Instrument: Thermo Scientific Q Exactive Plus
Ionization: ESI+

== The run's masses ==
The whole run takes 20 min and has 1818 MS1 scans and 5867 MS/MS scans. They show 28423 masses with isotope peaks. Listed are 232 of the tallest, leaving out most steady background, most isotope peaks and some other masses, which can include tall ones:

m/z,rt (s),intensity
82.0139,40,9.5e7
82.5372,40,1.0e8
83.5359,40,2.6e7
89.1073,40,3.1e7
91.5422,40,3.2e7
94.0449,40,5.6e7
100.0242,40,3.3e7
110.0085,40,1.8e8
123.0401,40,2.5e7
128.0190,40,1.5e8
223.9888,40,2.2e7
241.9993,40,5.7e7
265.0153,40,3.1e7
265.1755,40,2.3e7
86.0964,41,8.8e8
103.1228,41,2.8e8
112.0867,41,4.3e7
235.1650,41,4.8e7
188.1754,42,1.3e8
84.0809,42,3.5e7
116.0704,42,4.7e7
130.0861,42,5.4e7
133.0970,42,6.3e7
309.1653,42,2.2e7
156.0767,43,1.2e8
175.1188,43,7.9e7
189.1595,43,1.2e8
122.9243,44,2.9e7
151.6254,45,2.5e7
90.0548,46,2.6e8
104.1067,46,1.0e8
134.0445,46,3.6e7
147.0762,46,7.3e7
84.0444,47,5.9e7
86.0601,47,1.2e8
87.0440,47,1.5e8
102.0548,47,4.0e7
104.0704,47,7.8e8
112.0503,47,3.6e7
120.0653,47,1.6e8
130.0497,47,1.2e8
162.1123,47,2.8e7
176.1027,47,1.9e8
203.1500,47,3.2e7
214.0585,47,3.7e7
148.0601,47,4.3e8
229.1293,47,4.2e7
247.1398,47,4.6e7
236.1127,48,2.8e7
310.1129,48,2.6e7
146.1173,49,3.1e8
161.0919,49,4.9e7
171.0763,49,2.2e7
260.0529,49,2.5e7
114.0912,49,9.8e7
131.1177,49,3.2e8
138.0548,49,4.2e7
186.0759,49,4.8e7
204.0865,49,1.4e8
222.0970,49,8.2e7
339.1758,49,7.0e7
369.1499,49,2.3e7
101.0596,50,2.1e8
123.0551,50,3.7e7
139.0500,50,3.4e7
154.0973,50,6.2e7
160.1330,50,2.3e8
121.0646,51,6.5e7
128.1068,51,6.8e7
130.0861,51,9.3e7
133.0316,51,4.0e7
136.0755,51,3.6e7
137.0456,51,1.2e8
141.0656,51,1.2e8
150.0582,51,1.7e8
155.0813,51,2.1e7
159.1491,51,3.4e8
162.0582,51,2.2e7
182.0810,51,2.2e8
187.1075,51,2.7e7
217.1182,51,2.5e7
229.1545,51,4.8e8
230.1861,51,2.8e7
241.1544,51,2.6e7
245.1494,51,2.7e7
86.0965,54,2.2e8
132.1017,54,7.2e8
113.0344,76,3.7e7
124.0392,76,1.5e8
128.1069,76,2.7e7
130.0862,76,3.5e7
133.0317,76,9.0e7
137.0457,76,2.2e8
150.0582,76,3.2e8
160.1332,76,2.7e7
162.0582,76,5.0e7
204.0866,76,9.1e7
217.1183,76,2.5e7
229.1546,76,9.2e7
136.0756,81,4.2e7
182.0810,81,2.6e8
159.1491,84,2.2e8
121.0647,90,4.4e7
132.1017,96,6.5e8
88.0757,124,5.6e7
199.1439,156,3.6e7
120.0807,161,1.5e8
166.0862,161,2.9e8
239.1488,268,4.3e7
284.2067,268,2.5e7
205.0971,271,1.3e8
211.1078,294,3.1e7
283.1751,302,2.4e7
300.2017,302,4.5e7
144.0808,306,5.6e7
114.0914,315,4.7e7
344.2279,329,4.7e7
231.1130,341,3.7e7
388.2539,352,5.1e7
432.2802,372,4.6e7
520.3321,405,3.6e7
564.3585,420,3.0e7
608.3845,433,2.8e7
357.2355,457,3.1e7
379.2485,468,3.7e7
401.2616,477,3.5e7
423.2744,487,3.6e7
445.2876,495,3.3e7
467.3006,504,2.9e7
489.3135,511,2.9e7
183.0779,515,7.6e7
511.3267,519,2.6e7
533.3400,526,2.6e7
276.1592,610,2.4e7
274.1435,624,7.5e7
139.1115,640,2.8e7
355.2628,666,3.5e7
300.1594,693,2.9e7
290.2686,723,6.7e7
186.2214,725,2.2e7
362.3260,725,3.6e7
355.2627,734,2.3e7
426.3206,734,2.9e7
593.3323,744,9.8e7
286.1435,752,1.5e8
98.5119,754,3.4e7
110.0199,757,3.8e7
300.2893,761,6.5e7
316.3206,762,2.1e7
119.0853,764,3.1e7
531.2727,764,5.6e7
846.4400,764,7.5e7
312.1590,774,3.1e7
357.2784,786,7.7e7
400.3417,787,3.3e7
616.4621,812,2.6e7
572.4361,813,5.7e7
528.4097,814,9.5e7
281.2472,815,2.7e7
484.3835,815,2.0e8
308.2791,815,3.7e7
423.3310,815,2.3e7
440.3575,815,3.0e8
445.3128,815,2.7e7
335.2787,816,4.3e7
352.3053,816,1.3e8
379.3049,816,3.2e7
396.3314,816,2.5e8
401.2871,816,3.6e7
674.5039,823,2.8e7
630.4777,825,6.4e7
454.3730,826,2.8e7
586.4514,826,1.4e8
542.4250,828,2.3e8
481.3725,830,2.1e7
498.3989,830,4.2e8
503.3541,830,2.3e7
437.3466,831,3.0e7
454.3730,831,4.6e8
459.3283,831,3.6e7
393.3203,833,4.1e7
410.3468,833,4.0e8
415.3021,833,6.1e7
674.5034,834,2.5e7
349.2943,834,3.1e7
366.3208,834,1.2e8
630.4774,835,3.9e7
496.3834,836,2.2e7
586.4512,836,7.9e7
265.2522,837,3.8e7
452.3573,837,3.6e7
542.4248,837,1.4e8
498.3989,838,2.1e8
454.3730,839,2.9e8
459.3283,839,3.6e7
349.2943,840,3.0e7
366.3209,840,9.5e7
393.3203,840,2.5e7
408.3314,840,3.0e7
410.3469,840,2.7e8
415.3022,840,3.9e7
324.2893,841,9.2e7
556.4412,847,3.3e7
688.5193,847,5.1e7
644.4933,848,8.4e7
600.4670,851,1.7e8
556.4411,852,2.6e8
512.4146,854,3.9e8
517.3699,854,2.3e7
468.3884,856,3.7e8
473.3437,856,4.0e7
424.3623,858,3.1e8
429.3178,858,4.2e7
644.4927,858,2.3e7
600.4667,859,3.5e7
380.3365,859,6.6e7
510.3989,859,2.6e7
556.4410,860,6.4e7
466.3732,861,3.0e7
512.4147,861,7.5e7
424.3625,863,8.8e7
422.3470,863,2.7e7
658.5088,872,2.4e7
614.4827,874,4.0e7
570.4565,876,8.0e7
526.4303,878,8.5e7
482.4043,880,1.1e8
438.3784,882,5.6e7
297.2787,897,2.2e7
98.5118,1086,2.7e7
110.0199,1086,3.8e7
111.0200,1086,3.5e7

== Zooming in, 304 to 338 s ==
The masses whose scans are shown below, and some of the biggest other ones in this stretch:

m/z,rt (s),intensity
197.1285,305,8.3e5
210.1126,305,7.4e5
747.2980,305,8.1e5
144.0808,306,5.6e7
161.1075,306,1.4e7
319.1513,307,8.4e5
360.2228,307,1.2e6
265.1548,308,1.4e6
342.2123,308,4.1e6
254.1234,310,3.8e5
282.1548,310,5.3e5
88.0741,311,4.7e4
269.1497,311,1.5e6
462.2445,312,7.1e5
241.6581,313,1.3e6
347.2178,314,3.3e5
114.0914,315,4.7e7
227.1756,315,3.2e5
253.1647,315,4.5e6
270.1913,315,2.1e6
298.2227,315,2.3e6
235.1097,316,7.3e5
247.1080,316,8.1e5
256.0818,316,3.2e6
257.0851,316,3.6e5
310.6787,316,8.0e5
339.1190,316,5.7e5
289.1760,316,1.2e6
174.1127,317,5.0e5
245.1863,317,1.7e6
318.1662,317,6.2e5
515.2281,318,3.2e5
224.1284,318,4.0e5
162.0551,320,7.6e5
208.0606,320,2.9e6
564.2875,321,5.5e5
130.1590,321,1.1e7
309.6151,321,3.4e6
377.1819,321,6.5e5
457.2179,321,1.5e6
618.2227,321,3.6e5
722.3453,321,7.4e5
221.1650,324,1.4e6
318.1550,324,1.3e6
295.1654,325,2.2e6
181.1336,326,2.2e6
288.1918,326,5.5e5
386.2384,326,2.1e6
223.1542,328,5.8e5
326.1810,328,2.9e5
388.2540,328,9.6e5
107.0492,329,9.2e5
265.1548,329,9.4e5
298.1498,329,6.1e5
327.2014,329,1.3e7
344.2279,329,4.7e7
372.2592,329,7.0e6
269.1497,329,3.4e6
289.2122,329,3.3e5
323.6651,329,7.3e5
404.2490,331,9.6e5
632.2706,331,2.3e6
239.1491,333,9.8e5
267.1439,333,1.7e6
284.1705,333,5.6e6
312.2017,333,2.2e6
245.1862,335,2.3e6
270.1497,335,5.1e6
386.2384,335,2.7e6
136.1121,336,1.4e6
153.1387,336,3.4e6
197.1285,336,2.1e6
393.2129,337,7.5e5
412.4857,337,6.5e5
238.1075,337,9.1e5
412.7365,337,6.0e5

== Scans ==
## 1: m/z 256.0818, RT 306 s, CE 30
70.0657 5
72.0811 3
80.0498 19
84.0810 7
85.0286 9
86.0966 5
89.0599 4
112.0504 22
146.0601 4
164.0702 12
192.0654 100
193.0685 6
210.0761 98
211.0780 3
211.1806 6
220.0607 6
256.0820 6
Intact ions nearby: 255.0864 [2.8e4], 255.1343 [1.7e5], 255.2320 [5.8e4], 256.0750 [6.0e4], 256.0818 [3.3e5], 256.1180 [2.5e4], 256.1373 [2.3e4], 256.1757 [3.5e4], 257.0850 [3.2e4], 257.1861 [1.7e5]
Likely formula C11H13NO6 ([M+H]+, ion C11H14NO6+). Confidence 0.96. Likely class: Carboxylic acids and derivatives.
Peaks:
- m/z 70.0657 C4H8N+
- m/z 80.0498 C5H6N+
- m/z 84.0810 C5H10N+
- m/z 85.0286 C4H5O2+
- m/z 89.0599 C4H9O2+
- m/z 164.0702 C9H10NO2+ (loss of C2H4O4)
- m/z 192.0654 C10H10NO3+ (loss of CH2O2 + H2O)
- m/z 210.0761 C10H12NO4+ (loss of CH2O2)
- m/z 220.0607 C11H10NO4+ (loss of 2 H2O)
- m/z 256.0820 precursor

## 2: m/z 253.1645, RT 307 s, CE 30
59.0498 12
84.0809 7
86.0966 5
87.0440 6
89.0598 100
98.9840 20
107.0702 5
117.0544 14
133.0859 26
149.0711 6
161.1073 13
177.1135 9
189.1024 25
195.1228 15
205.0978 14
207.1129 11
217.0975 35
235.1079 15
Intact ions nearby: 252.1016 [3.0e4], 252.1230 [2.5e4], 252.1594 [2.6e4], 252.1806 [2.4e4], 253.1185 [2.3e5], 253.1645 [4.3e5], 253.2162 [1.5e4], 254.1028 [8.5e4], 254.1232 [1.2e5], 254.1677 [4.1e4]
Ion formula C11H25O6+; adduct and structure open. Confidence 0.96.
Peaks:
- m/z 59.0498 C3H7O+
- m/z 87.0440 C4H7O2+
- m/z 89.0598 C4H9O2+
- m/z 107.0702 C4H11O3+
- m/z 117.0544 C5H9O3+
- m/z 133.0859 C6H13O3+
- m/z 195.1228 C8H19O5+ (loss of C3H6O)

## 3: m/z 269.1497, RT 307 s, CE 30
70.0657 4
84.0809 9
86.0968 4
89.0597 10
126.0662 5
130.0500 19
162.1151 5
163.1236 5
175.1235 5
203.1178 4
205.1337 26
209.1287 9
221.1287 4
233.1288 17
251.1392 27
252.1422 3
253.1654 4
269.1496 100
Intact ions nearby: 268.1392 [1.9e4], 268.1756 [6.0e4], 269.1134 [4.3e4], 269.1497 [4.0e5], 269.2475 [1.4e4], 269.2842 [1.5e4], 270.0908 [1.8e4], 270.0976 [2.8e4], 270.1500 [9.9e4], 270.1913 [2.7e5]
Best ion formula, uncertain: C13H21N2O4+. Confidence 0.55.
Peaks:
- m/z 70.0657 C4H8N+
- m/z 84.0809 C5H10N+
- m/z 86.0968 C5H12N+
- m/z 89.0597 C4H9O2+
- m/z 130.0500 C5H8NO3+
- m/z 162.1151 C10H14N2+•
- m/z 163.1236 C10H15N2+
- m/z 175.1235 C11H15N2+ (loss of C2H6O4)
- m/z 203.1178 C12H15N2O+
- m/z 205.1337 C12H17N2O+ (loss of CH2O2 + H2O)
- m/z 209.1287 C11H17N2O2+ (loss of C2H4O2)
- m/z 221.1287 C12H17N2O2+ (loss of CH4O2)
- m/z 233.1288 C13H17N2O2+ (loss of 2 H2O)
- m/z 251.1392 C13H19N2O3+ (loss of H2O)
- m/z 269.1496 precursor

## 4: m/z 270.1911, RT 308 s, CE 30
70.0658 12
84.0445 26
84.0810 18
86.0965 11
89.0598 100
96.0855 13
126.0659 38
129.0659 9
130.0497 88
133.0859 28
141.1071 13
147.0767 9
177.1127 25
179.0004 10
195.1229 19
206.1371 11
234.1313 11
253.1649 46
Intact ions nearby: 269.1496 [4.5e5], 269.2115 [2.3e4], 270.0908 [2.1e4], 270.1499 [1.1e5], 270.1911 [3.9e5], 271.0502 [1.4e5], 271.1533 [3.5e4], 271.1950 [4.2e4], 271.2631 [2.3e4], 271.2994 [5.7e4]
Ion formula C11H28NO6+; adduct and structure open. Confidence 0.97. Likely class: Organooxygen compounds.
Peaks:
- m/z 89.0598 C4H9O2+
- m/z 133.0859 C6H13O3+
- m/z 177.1127 C8H17O4+
- m/z 195.1229 C8H19O5+ (loss of C3H9NO)
- m/z 253.1649 C11H25O6+ (loss of NH3)

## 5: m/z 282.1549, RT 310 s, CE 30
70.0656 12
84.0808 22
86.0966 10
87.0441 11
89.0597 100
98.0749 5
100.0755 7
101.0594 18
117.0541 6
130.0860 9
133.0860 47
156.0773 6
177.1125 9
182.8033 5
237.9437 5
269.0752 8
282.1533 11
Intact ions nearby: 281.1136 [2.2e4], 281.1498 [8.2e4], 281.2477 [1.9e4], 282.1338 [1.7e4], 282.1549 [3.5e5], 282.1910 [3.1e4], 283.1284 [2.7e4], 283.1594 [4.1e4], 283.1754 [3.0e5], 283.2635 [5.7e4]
Ion formula C11H24NO7+; adduct and structure open. Confidence 0.93.
Peaks:
- m/z 70.0656 C4H8N+
- m/z 84.0808 C5H10N+
- m/z 86.0966 C5H12N+
- m/z 87.0441 C4H7O2+
- m/z 89.0597 C4H9O2+
- m/z 100.0755 C5H10NO+
- m/z 101.0594 C5H9O2+
- m/z 117.0541 C5H9O3+
- m/z 130.0860 C6H12NO2+
- m/z 133.0860 C6H13O3+
- m/z 177.1125 C8H17O4+
- m/z 282.1533 precursor

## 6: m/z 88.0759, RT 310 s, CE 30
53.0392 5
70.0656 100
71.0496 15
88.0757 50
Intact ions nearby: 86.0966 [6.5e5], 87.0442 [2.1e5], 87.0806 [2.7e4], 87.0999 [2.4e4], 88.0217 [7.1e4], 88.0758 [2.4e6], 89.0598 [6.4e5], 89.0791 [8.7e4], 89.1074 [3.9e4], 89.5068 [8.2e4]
Ion formula C4H10NO+; adduct and structure open. Possibly formed in the source. Confidence 1.00.
Peaks:
- m/z 53.0392 C4H5+ (loss of H2O + NH3)
- m/z 70.0656 C4H8N+ (loss of H2O)
- m/z 71.0496 C4H7O+ (loss of NH3)
- m/z 88.0757 precursor

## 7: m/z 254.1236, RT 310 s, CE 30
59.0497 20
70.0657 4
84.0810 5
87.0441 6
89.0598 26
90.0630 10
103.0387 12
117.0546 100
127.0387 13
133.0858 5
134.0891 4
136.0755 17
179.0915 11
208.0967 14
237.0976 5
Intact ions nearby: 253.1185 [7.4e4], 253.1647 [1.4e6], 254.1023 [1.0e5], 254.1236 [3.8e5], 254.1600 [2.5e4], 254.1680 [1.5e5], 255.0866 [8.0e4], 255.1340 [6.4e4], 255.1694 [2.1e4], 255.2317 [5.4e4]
Likely formula C9H16O7 ([M+NH4]+, ion C9H20NO7+). Confidence 0.94. Likely class: Carboxylic acids and derivatives.
Peaks:
- m/z 59.0497 C3H7O+
- m/z 87.0441 C4H7O2+
- m/z 89.0598 C4H9O2+
- m/z 103.0387 C4H7O3+
- m/z 117.0546 C5H9O3+
- m/z 127.0387 C6H7O3+
- m/z 133.0858 C6H13O3+
- m/z 179.0915 C7H15O5+ (loss of C2H5NO2)
- m/z 237.0976 C9H17O7+ (loss of NH3)

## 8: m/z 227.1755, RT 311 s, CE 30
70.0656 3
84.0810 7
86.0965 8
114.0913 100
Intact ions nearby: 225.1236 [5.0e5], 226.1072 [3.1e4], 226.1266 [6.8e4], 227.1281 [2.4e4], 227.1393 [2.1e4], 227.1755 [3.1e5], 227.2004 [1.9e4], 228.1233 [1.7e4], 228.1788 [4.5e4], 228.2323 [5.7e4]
Ion formula C12H23N2O2+; adduct and structure open. Confidence 0.99.
Peaks:
- m/z 84.0810 C5H10N+
- m/z 86.0965 C5H12N+
- m/z 114.0913 C6H12NO+

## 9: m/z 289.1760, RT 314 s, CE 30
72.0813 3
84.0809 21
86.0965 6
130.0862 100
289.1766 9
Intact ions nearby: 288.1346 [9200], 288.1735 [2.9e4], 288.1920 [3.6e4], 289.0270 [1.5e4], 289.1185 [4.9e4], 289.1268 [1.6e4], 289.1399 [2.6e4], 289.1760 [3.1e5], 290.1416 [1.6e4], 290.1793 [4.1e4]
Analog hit: ValylIsoleucine | CCC(C)C(NC(=O)C(N)C(C)C)C(=O)O | [M+H]+ | delta +58.0055 | +C2H2O2. So [M+H]+ of C13H24N2O5. The scaffold is a hypothesis.
Peaks:
- m/z 72.0813 C4H10N+
- m/z 84.0809 C5H10N+
- m/z 86.0965 C5H12N+
- m/z 130.0862 C6H12NO2+
- m/z 289.1766 precursor

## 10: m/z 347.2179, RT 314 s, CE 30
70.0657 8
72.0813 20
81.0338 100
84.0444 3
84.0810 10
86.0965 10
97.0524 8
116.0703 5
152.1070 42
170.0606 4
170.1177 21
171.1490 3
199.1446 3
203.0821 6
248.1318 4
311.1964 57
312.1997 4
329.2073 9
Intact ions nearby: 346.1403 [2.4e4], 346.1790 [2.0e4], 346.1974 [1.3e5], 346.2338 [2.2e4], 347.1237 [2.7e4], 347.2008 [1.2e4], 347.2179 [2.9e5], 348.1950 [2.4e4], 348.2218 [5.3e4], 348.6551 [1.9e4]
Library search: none. Ranked ion formulas (unconfirmed): C16H31N2O6+ 0.89. Top candidate: [M+H]+ of C16H30N2O6. Assuming C16H31N2O6+: assigned product ions: 329.2073 C16H29N2O5+, 311.1964 C16H27N2O4+, 170.1177 C9H16NO2+, 152.1070 C9H14NO+, 116.0703 C5H10NO2+, 86.0965 C5H12N+, 84.0810 C5H10N+, 81.0338 C5H5O+, 72.0813 C4H10N+, 70.0657 C4H8N+. Mass differences fit 2 H2O to 311.1964.

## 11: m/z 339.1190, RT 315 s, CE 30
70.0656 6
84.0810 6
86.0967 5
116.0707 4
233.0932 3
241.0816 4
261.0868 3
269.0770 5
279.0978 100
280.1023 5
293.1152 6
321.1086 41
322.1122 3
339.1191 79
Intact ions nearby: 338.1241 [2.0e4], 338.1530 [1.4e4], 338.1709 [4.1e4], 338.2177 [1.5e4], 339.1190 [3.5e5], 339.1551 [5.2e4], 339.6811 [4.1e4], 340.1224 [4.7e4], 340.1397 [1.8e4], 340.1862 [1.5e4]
Best ion formula, uncertain: C15H19N2O7+. Confidence 0.75.
Peaks:
- m/z 70.0656 C4H8N+
- m/z 84.0810 C5H10N+
- m/z 86.0967 C5H12N+
- m/z 116.0707 C5H10NO2+
- m/z 241.0816 C10H13N2O5+ (loss of C5H6O2)
- m/z 269.0770 C11H13N2O6+ (loss of C4H6O)
- m/z 279.0978 C13H15N2O5+ (loss of C2H4O2)
- m/z 321.1086 C15H17N2O6+ (loss of H2O)
- m/z 339.1191 precursor

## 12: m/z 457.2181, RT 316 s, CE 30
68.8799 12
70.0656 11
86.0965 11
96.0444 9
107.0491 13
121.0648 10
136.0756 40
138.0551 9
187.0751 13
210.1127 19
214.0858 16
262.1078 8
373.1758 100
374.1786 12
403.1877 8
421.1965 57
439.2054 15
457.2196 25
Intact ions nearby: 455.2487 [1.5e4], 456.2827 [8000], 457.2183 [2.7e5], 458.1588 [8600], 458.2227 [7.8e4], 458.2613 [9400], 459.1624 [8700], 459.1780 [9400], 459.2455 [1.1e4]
Likely formula C21H32N2O9 ([M+H]+, ion C21H33N2O9+). Confidence 0.90. Likely class: Carboxylic acids and derivatives.
Peaks:
- m/z 70.0656 C4H8N+
- m/z 86.0965 C5H12N+
- m/z 96.0444 C5H6NO+
- m/z 107.0491 C7H7O+
- m/z 121.0648 C8H9O+
- m/z 136.0756 C8H10NO+
- m/z 138.0551 C7H8NO2+
- m/z 187.0751 C12H11O2+
- m/z 210.1127 C11H16NO3+
- m/z 214.0858 C13H12NO2+
- m/z 262.1078 C14H16NO4+
- m/z 373.1758 C20H25N2O5+
- m/z 403.1877 C21H27N2O6+ (loss of 3 H2O)
- m/z 421.1965 C21H29N2O7+ (loss of 2 H2O)
- m/z 439.2054 C21H31N2O8+ (loss of H2O)
- m/z 457.2196 precursor

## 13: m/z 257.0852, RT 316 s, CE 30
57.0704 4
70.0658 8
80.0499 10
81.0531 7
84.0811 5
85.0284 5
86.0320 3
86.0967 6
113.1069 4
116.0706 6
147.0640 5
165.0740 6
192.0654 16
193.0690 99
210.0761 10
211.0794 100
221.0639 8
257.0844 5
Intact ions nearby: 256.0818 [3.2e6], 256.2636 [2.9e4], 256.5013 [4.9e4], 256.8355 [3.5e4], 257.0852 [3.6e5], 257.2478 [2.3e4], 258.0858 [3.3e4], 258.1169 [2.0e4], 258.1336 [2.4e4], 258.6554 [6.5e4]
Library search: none. Ranked ion formulas (unconfirmed): C12H17O4S+ 0.16. Mass differences fit CH2O2 to 211.0794, CH2O2 + H2O to 193.0690.

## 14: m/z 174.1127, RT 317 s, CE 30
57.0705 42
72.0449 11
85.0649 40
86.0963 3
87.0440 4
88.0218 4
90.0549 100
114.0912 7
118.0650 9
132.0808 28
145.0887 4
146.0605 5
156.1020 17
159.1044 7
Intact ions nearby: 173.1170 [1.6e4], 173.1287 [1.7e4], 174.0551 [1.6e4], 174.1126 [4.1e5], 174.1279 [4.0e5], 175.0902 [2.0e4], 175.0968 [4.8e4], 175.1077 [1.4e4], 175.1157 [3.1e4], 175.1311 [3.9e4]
Likely formula C8H15NO3 ([M+H]+, ion C8H16NO3+). Confidence 0.97. Likely class: Carboxylic acids and derivatives.
Peaks:
- m/z 57.0705 C4H9+
- m/z 72.0449 C3H6NO+
- m/z 85.0649 C5H9O+ (loss of C3H7NO2)
- m/z 90.0549 C3H8NO2+ (loss of C5H8O)
- m/z 114.0912 C6H12NO+ (loss of C2H4O2)
- m/z 156.1020 C8H14NO2+ (loss of H2O)

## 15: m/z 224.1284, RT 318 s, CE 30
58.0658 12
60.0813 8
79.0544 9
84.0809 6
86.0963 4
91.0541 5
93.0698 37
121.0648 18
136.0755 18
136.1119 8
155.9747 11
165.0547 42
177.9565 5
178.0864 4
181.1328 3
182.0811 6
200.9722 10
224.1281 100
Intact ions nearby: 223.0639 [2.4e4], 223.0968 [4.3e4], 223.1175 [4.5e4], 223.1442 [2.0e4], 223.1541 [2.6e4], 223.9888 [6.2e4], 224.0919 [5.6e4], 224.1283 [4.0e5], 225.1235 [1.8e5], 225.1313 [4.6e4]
Ion formula C12H18NO3+; adduct and structure open. Confidence 1.00.
Peaks:
- m/z 58.0658 C3H8N+
- m/z 60.0813 C3H10N+
- m/z 79.0544 C6H7+
- m/z 84.0809 C5H10N+
- m/z 86.0963 C5H12N+
- m/z 91.0541 C7H7+
- m/z 93.0698 C7H9+
- m/z 121.0648 C8H9O+
- m/z 136.0755 C8H10NO+ (loss of C4H8O2)
- m/z 136.1119 C9H14N+ (loss of C3H4O3)
- m/z 165.0547 C9H9O3+ (loss of C3H9N)
- m/z 178.0864 C10H12NO2+ (loss of C2H6O)
- m/z 182.0811 C9H12NO3+ (loss of C3H6)
- m/z 224.1281 precursor

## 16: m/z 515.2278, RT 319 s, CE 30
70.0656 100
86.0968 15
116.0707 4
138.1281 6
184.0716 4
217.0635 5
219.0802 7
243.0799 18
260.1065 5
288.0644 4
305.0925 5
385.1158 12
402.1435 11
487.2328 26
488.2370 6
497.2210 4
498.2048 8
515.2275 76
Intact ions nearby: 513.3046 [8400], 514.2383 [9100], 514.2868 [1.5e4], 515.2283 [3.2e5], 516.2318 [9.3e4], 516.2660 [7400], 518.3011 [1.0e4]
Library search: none. No formula scored well. Mass differences fit CO to 487.2328. Low-mass fragments fit 138.1281 C9H16N+, 86.0968 C5H12N+, 70.0656 C4H8N+.

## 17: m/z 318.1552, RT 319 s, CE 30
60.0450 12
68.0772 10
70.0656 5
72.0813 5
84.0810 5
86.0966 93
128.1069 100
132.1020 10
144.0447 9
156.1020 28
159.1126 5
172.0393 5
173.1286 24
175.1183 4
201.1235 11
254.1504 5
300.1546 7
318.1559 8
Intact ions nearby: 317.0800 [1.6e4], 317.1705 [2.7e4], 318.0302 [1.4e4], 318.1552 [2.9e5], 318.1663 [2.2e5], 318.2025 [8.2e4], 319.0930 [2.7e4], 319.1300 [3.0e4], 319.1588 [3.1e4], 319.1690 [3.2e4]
Ion formula C14H24NO7+; adduct and structure open. Confidence 1.00.
Peaks:
- m/z 60.0450 C2H6NO+
- m/z 70.0656 C4H8N+
- m/z 72.0813 C4H10N+
- m/z 84.0810 C5H10N+
- m/z 86.0966 C5H12N+
- m/z 128.1069 C7H14NO+
- m/z 132.1020 C6H14NO2+
- m/z 144.0447 C9H6NO+
- m/z 156.1020 C8H14NO2+
- m/z 172.0393 C10H6NO2+
- m/z 318.1559 precursor

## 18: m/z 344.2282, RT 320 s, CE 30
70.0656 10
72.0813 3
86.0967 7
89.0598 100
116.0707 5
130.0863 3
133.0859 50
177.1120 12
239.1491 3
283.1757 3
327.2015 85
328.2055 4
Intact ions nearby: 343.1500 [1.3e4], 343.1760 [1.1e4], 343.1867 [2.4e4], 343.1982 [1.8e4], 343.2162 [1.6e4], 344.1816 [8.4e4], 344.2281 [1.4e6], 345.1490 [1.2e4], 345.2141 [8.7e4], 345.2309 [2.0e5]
heptaethylene glycol, OCCOCCOCCOCCOCCOCCOCCO; C14H30O8, [M+NH4]+. No standard was run. Confidence 0.94. Likely class: Organooxygen compounds.
Chance of each structure for C14H30O8 [M+NH4]+:
- heptaethylene glycol, OCCOCCOCCOCCOCCOCCOCCO, p=94%
- none of these, p=6%
Peaks:
- m/z 89.0598 C4H9O2+
- m/z 133.0859 C6H13O3+
- m/z 177.1120 C8H17O4+
- m/z 327.2015 C14H31O8+ (loss of NH3)

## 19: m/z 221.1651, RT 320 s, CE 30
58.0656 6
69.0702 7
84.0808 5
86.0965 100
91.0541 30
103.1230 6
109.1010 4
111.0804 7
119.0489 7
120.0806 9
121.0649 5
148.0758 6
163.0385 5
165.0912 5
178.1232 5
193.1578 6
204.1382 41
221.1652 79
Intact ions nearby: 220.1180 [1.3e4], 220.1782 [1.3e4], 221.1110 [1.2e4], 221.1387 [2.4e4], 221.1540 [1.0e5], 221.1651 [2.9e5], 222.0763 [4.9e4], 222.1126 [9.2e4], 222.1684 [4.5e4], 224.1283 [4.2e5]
Likely formula C13H20N2O ([M+H]+, ion C13H21N2O+). Confidence 0.95. Likely class: Benzene and substituted derivatives.
Chance of each structure for C13H20N2O [M+H]+:
- N-(5-aminopentyl)-2-phenylacetamide, NCCCCCNC(=O)Cc1ccccc1 (in silico), p=23%
- none of these, p=77%
Peaks:
- m/z 58.0656 C3H8N+
- m/z 69.0702 C5H9+
- m/z 84.0808 C5H10N+
- m/z 86.0965 C5H12N+
- m/z 91.0541 C7H7+
- m/z 103.1230 C5H15N2+
- m/z 109.1010 C8H13+
- m/z 111.0804 C7H11O+
- m/z 119.0489 C8H7O+
- m/z 120.0806 C8H10N+
- m/z 121.0649 C8H9O+
- m/z 148.0758 C9H10NO+ (loss of C4H11N)
- m/z 178.1232 C11H16NO+ (loss of C2H5N)
- m/z 204.1382 C13H18NO+ (loss of NH3)
- m/z 221.1652 precursor

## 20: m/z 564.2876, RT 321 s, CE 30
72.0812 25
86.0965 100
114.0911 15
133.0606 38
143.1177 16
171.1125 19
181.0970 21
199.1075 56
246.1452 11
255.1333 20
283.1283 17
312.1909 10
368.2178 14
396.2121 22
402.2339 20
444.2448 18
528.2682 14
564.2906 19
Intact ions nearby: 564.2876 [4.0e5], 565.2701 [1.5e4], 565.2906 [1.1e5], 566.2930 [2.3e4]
Likely formula C23H41N5O11 ([M+H]+, ion C23H42N5O11+). Confidence 0.94. Likely class: Carboxylic acids and derivatives.
Peaks:
- m/z 72.0812 C4H10N+
- m/z 86.0965 C5H12N+
- m/z 114.0911 C6H12NO+
- m/z 133.0606 C4H9N2O3+
- m/z 143.1177 C7H15N2O+
- m/z 171.1125 C8H15N2O2+
- m/z 181.0970 C9H13N2O2+
- m/z 199.1075 C9H15N2O3+
- m/z 246.1452 C10H20N3O4+
- m/z 255.1333 C12H19N2O4+
- m/z 283.1283 C13H19N2O5+
- m/z 312.1909 C15H26N3O4+
- m/z 368.2178 C18H30N3O5+
- m/z 396.2121 C19H30N3O6+
- m/z 402.2339 C17H32N5O6+
- m/z 528.2682 C23H38N5O9+ (loss of 2 H2O)
- m/z 564.2906 precursor

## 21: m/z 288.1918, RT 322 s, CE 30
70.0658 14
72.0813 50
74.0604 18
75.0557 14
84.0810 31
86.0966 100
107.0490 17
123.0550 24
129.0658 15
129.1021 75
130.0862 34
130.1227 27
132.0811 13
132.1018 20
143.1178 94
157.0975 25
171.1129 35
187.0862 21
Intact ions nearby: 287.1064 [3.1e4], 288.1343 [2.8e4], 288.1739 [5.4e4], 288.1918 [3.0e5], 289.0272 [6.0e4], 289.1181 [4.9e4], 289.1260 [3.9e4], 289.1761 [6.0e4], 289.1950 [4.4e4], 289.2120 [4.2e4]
Likely formula C13H25N3O4 ([M+H]+, ion C13H26N3O4+). Confidence 0.94.
Chance of each structure for C13H25N3O4 [M+H]+:
- Gly-Ile-Val, CCC(C)C(NC(=O)CN)C(=O)NC(C(=O)O)C(C)C, p=7%
- Gly-Val-Ile, CCC(C)C(NC(=O)C(NC(=O)CN)C(C)C)C(=O)O, p=6%
- none of these, p=87%
Peaks:
- m/z 70.0658 C4H8N+
- m/z 72.0813 C4H10N+
- m/z 74.0604 C3H8NO+
- m/z 75.0557 C2H7N2O+
- m/z 84.0810 C5H10N+
- m/z 86.0966 C5H12N+
- m/z 107.0490 C7H7O+
- m/z 123.0550 C6H7N2O+
- m/z 129.0658 C5H9N2O2+
- m/z 129.1021 C6H13N2O+
- m/z 130.0862 C6H12NO2+
- m/z 130.1227 C7H16NO+
- m/z 132.0811 C9H10N+
- m/z 132.1018 C6H14NO2+
- m/z 143.1178 C7H15N2O+
- m/z 157.0975 C7H13N2O2+
- m/z 171.1129 C8H15N2O2+

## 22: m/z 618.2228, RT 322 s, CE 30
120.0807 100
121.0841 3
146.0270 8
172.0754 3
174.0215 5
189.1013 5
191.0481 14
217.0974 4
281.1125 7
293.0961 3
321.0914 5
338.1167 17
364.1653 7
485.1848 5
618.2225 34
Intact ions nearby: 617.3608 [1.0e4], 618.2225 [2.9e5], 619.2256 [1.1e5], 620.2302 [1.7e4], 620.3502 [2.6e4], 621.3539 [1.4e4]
Best ion formula, uncertain: C28H36N5O9S+. Confidence 0.55.
Peaks:
- m/z 120.0807 C8H10N+
- m/z 146.0270 C5H8NO2S+
- m/z 174.0215 C6H8NO3S+
- m/z 189.1013 C11H13N2O+
- m/z 217.0974 C12H13N2O2+
- m/z 281.1125 C13H17N2O5+
- m/z 618.2225 precursor

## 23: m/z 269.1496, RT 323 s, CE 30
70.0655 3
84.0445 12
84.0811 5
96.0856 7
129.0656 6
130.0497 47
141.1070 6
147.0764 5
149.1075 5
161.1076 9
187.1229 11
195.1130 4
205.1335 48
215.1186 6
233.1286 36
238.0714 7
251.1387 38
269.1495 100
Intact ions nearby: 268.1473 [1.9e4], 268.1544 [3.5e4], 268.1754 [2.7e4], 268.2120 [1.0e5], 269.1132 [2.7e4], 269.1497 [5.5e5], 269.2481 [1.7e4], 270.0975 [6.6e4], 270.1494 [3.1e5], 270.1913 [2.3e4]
Likely formula C13H20N2O4 ([M+H]+, ion C13H21N2O4+). Confidence 0.70.
Peaks:
- m/z 70.0655 C4H8N+
- m/z 84.0445 C4H6NO+
- m/z 84.0811 C5H10N+
- m/z 129.0656 C5H9N2O2+
- m/z 130.0497 C5H8NO3+
- m/z 147.0764 C5H11N2O3+
- m/z 149.1075 C9H13N2+
- m/z 161.1076 C10H13N2+
- m/z 187.1229 C12H15N2+
- m/z 195.1130 C10H15N2O2+ (loss of C3H6O2)
- m/z 205.1335 C12H17N2O+ (loss of CH2O2 + H2O)
- m/z 215.1186 C13H15N2O+ (loss of 3 H2O)
- m/z 233.1286 C13H17N2O2+ (loss of 2 H2O)
- m/z 251.1387 C13H19N2O3+ (loss of H2O)
- m/z 269.1495 precursor

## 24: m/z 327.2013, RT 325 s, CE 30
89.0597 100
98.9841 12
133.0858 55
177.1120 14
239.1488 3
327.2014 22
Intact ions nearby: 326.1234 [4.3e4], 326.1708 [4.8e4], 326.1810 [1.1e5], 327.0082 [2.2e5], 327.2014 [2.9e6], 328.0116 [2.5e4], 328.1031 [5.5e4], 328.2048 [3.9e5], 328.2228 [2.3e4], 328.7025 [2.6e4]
Comes out with scan 18, and the two masses fit one molecule, C14H30O8, as [M+NH4]+ there and [M+H]+ here. So this ion is probably C14H31O8+.
Peaks:
- m/z 89.0597 C4H9O2+
- m/z 133.0858 C6H13O3+
- m/z 177.1120 C8H17O4+
- m/z 327.2014 precursor

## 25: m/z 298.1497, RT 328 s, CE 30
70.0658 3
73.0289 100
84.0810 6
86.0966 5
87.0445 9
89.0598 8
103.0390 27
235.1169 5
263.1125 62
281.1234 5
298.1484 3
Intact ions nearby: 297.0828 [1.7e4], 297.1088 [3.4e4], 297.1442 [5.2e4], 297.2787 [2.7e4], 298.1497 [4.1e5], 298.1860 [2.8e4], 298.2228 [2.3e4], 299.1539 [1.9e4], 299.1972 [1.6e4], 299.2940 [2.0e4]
Ion formula C11H24NO8+; adduct and structure open. Confidence 0.98. Likely class: Carboxylic acids and derivatives.
Peaks:
- m/z 73.0289 C3H5O2+
- m/z 87.0445 C4H7O2+
- m/z 89.0598 C4H9O2+
- m/z 103.0390 C4H7O3+
- m/z 235.1169 C10H19O6+ (loss of CH5NO2)
- m/z 263.1125 C11H19O7+ (loss of H2O + NH3)
- m/z 281.1234 C11H21O8+ (loss of NH3)
- m/z 298.1484 precursor

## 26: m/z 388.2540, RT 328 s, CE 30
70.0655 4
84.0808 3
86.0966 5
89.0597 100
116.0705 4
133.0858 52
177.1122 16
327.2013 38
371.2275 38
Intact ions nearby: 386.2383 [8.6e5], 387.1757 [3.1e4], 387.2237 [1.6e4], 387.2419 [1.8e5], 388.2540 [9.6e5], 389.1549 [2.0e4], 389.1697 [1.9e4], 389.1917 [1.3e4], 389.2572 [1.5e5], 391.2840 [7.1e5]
Likely Octaethylene glycol, OCCOCCOCCOCCOCCOCCOCCOCCO (C16H34O9, [M+NH4]+). Confidence 0.86. Likely class: Organooxygen compounds.
Chance of each structure for C16H34O9 [M+NH4]+:
- Octaethylene glycol, OCCOCCOCCOCCOCCOCCOCCOCCO, p=86%
- none of these, p=14%
Peaks:
- m/z 89.0597 C4H9O2+
- m/z 133.0858 C6H13O3+
- m/z 177.1122 C8H17O4+
- m/z 327.2013 C14H31O8+ (loss of C2H7NO)
- m/z 371.2275 C16H35O9+ (loss of NH3)

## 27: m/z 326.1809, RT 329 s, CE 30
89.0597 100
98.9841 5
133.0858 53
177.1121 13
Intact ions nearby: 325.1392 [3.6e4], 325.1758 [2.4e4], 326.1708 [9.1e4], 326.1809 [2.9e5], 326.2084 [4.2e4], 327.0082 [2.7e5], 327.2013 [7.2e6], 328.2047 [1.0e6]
Ion formula C13H28NO8+; adduct and structure open. Confidence 0.92.
Peaks:
- m/z 89.0597 C4H9O2+
- m/z 133.0858 C6H13O3+
- m/z 177.1121 C8H17O4+

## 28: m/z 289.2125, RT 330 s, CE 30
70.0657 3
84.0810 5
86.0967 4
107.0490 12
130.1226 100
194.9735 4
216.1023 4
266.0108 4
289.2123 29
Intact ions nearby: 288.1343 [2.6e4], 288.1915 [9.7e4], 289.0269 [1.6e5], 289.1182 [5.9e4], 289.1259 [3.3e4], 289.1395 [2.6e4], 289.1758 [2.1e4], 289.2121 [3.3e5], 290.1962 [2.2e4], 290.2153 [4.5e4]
Likely formula C14H28N2O4 ([M+H]+, ion C14H29N2O4+). Confidence 0.96. Likely class: Carboxylic acids and derivatives.
Peaks:
- m/z 84.0810 C5H10N+
- m/z 86.0967 C5H12N+
- m/z 107.0490 C7H7O+
- m/z 130.1226 C7H16NO+
- m/z 289.2123 precursor

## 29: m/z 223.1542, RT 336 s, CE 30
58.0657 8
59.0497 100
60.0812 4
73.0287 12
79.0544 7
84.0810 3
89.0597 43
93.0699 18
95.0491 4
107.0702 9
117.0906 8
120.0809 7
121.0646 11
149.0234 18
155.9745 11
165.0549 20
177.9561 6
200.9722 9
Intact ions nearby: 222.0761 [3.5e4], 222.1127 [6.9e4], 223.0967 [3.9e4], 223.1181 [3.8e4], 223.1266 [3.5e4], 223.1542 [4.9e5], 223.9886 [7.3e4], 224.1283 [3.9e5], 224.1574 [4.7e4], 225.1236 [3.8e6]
Likely formula C10H22O5 ([M+H]+, ion C10H23O5+). Confidence 0.95. Likely class: Organooxygen compounds.
Chance of each structure for C10H22O5 [M+H]+:
- CC(O)COC(C)COCCOCCO (in silico), p=13%
- 2-[2-[2-(2-hydroxyethoxy)ethoxy]propoxy]propan-1-ol, CC(CO)OCC(C)OCCOCCO, p=4%
- Tetraglyme, COCCOCCOCCOCCOC, p=4%
- none of these, p=79%
Peaks:
- m/z 59.0497 C3H7O+
- m/z 73.0287 C3H5O2+
- m/z 79.0544 C6H7+
- m/z 89.0597 C4H9O2+
- m/z 93.0699 C7H9+
- m/z 107.0702 C4H11O3+
- m/z 117.0906 C6H13O2+
- m/z 121.0646 C8H9O+

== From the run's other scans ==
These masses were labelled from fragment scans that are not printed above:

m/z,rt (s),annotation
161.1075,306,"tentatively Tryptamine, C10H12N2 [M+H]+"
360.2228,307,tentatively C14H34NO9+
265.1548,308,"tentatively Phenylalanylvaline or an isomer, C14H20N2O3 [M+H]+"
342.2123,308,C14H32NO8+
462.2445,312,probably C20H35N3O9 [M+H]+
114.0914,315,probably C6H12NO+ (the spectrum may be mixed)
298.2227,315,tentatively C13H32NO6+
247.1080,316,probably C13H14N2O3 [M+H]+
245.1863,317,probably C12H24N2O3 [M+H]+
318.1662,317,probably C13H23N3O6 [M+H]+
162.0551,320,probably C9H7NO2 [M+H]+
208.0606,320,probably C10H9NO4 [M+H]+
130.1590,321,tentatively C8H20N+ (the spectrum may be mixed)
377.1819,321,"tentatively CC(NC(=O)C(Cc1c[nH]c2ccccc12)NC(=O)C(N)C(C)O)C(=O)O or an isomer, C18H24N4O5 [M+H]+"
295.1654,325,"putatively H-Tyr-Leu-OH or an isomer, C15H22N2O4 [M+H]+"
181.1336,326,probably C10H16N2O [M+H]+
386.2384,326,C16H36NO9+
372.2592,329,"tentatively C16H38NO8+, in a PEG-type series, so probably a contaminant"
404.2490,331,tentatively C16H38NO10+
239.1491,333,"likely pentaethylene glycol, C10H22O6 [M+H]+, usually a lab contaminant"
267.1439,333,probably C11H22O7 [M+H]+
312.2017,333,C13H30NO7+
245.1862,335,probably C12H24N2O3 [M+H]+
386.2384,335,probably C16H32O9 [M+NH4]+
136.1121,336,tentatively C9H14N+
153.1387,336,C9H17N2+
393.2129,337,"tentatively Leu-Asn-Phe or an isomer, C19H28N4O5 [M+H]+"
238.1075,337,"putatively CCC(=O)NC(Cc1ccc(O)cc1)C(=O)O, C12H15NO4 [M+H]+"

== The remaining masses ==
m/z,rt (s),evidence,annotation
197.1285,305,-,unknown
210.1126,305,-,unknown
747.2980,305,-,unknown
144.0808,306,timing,probably [M+H-NH3]+ of the molecule that gives 161.1075 (tentatively Tryptamine)
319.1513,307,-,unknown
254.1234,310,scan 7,probably C9H16O7 [M+NH4]+
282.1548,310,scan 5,C11H24NO7+
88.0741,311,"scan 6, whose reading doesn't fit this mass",unknown
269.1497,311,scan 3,tentatively C13H21N2O4+
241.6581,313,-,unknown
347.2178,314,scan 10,unknown
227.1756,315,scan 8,C12H23N2O2+
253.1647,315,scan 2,C11H25O6+
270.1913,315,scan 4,C11H28NO6+
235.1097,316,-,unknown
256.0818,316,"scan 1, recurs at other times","probably C11H13NO6 [M+H]+ (perhaps background, or a peak's tail)"
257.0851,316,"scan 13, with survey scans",probably an isotope peak of 256.0818
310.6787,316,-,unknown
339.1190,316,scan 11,tentatively C15H19N2O7+
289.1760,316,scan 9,probably C13H24N2O5 [M+H]+
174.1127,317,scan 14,probably C8H15NO3 [M+H]+
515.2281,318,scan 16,unknown
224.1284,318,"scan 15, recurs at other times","C12H18NO3+ (perhaps background, or a peak's tail)"
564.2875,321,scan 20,probably C23H41N5O11 [M+H]+
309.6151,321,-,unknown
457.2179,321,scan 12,probably C21H32N2O9 [M+H]+
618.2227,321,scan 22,tentatively C28H36N5O9S+
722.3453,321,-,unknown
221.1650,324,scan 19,probably C13H20N2O [M+H]+
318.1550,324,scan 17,C14H24NO7+
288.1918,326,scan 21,probably C13H25N3O4 [M+H]+
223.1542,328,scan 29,probably C10H22O5 [M+H]+
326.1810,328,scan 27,C13H28NO8+
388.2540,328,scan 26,"likely Octaethylene glycol, C16H34O9 [M+NH4]+, usually a lab contaminant"
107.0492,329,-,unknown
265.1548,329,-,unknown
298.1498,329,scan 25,C11H24NO8+
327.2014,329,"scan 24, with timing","probably [M+H]+ of the molecule that gives 344.2279 (heptaethylene glycol), usually a lab contaminant"
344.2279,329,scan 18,"heptaethylene glycol, C14H30O8 [M+NH4]+, usually a lab contaminant"
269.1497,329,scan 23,probably C13H20N2O4 [M+H]+
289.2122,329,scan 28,probably C14H28N2O4 [M+H]+
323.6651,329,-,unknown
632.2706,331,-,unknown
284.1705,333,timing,probably [M+NH4]+ of the molecule that gives 267.1439 (C11H22O7)
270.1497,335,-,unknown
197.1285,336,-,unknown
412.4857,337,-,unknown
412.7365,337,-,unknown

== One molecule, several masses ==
- At 306 s, 2 masses probably come from one molecule, tentatively Tryptamine (C10H12N2): 161.1075 [M+H]+ and 144.0808 [M+H-NH3]+.
- At 329 s, 2 masses probably come from one molecule, heptaethylene glycol (C14H30O8), usually a lab contaminant: 344.2279 [M+NH4]+ and 327.2014 [M+H]+.
- At 333 s, 2 masses probably come from one molecule, C11H22O7: 267.1439 [M+H]+ and 284.1705 [M+NH4]+.